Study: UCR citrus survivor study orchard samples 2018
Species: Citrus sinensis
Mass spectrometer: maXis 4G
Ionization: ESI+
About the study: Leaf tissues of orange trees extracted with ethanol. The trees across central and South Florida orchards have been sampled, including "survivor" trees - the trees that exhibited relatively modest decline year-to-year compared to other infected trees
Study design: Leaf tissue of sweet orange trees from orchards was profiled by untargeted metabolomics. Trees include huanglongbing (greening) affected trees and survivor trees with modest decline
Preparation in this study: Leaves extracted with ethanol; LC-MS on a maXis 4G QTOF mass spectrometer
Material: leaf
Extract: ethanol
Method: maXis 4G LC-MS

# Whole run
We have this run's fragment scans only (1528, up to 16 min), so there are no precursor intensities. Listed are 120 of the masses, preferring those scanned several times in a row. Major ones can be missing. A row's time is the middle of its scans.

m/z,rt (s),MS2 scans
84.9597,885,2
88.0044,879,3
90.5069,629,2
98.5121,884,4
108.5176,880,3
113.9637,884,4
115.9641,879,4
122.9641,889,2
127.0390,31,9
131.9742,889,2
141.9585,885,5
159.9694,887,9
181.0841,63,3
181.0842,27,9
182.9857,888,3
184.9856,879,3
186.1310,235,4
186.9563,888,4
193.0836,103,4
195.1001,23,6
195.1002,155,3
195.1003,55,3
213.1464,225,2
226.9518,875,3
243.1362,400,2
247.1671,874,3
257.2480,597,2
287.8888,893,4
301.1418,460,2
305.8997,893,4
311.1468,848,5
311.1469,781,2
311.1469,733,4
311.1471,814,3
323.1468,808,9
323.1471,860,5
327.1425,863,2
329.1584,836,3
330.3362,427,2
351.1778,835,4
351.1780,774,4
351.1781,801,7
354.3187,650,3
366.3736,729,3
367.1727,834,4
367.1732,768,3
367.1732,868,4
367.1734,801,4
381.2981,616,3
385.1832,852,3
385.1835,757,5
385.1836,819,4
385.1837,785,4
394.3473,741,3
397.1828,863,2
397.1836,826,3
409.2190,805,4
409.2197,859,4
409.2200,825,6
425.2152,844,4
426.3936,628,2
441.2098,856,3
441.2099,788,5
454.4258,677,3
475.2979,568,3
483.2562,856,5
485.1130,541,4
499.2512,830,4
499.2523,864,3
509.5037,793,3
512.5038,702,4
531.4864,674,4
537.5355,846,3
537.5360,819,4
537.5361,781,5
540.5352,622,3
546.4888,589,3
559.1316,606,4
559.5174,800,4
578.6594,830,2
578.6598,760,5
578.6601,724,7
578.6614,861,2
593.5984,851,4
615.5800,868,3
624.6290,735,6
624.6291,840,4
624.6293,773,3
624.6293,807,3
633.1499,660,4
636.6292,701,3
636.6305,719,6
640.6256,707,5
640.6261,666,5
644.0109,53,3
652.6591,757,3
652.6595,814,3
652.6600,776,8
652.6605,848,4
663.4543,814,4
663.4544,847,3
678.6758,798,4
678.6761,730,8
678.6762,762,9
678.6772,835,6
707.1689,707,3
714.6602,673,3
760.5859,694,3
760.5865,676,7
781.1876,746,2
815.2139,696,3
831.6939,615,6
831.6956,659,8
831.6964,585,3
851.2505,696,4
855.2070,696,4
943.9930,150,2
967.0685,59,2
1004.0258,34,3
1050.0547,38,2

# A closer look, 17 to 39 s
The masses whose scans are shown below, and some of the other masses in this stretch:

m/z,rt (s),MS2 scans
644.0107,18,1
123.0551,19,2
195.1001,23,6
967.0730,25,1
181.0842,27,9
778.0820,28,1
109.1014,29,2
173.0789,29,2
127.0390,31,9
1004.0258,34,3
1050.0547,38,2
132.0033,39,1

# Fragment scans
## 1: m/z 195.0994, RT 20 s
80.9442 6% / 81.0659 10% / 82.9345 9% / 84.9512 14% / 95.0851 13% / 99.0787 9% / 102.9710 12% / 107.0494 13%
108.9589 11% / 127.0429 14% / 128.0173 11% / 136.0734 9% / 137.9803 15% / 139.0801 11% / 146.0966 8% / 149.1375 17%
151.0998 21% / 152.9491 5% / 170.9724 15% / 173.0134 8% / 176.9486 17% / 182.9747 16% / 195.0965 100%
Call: Fragments with one fitting formula: 95.0851 C7H11+.

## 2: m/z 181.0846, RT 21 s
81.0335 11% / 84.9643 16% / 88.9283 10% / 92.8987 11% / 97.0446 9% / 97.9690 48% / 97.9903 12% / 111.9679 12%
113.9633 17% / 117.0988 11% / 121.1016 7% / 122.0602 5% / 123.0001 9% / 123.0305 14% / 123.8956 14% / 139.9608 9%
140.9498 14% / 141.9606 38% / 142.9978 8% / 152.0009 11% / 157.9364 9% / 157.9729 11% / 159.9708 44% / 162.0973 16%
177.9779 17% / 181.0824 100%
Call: Likely inorganic or metal-containing ion. A better scan would help confirm this.

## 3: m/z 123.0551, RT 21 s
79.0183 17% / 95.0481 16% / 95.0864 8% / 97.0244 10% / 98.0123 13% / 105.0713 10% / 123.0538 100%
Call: Tentative composition C6H7N2O+.

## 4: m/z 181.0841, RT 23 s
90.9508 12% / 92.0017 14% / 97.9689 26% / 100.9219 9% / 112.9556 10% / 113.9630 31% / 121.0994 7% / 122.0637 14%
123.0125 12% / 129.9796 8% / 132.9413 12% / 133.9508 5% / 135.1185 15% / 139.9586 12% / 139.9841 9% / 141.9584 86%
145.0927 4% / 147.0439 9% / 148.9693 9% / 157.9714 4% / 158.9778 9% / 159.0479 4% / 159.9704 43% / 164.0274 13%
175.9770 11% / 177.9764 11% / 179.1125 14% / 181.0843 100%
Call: Likely inorganic or metal-containing ion. A better scan would help confirm this.

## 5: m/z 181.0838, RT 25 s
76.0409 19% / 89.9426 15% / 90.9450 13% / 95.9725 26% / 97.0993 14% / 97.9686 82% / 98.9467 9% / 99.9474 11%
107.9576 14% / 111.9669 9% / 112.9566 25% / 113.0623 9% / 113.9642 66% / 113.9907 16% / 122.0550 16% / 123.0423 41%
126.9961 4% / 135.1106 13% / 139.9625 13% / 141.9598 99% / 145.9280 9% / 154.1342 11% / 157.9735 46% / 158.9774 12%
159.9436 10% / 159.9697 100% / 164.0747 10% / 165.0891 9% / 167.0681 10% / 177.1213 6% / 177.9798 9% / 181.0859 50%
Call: Likely inorganic or metal-containing ion.

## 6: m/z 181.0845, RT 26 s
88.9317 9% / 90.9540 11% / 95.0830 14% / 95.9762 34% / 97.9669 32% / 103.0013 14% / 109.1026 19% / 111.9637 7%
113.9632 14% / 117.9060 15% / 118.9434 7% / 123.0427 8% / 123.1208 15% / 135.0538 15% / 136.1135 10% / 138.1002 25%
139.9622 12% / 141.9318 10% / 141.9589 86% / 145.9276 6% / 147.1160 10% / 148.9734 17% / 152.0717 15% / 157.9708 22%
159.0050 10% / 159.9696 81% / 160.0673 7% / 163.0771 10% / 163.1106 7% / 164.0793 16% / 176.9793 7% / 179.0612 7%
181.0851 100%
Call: Likely inorganic or metal-containing ion. A better scan would help confirm this.

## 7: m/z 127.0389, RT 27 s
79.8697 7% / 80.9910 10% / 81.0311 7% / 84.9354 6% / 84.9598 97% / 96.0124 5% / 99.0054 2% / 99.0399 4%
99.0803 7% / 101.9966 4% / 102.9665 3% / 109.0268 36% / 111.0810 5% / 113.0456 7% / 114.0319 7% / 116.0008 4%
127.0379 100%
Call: Composition C6H7O3+; not identified further. A better scan would help confirm this.

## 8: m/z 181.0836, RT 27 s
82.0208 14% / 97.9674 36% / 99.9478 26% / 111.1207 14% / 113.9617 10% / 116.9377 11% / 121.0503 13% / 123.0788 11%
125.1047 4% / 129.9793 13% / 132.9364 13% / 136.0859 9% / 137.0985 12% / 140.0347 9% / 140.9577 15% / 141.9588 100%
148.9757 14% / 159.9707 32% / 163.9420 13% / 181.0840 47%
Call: Likely inorganic or metal-containing ion. A better scan would help confirm this.

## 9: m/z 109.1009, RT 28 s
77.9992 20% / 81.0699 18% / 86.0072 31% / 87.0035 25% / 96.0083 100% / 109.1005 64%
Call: Tentative composition C8H13+. Possibly formed in the source.

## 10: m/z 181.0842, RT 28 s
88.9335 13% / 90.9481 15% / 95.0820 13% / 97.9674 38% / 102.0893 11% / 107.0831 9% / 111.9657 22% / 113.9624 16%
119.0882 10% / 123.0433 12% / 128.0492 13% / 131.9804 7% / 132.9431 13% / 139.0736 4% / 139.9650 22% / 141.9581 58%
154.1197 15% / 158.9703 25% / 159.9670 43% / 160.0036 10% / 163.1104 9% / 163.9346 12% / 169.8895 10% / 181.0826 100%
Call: Likely inorganic or metal-containing ion. A better scan would help confirm this.

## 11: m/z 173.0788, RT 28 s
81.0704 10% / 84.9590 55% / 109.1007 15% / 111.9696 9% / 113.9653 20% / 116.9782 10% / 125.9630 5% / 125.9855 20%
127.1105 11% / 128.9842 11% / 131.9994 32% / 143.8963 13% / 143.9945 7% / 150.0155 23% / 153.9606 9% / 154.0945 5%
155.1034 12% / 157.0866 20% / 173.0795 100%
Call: Not annotated.

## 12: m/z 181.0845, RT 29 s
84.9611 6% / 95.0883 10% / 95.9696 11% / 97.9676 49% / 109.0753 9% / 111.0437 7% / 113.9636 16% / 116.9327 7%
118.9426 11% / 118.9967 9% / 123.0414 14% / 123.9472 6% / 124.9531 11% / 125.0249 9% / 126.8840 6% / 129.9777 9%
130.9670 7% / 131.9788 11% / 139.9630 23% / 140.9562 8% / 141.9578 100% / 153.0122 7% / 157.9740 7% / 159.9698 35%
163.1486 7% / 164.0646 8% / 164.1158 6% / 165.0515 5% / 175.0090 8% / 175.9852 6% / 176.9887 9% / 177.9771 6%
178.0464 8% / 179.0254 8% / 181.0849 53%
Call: Likely inorganic or metal-containing ion.

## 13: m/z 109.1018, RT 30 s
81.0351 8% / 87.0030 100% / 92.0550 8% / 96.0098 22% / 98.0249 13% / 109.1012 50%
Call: Tentative composition C8H13+. Possibly formed in the source. Much of the strong signal is not assigned to this ion.

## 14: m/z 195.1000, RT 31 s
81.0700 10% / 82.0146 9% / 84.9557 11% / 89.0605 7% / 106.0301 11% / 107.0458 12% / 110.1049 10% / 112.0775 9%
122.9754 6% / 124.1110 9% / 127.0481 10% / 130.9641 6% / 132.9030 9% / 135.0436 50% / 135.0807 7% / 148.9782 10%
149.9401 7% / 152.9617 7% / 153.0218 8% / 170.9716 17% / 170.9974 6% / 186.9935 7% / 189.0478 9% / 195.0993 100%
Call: Fragments with one fitting formula: 135.0807 C9H11O+, 81.0700 C6H9+.

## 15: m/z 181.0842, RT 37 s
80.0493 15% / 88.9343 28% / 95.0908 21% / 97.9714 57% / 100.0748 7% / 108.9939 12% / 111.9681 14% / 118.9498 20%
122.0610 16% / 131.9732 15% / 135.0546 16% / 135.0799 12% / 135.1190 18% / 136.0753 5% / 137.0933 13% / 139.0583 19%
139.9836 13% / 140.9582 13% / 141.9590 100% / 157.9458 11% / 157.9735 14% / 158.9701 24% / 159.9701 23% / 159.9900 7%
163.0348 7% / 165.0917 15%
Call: Likely inorganic or metal-containing ion. A better scan would help confirm this.

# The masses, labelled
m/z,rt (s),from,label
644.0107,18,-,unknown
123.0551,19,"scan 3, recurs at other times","tentatively C6H7N2O+ (perhaps background, or a peak's tail)"
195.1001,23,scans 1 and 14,unknown
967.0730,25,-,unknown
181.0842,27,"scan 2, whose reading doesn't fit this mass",unknown
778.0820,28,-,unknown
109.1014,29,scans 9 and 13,tentatively C8H13+
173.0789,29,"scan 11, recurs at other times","unknown (perhaps background, or a peak's tail)"
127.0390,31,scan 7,probably C6H7O3+
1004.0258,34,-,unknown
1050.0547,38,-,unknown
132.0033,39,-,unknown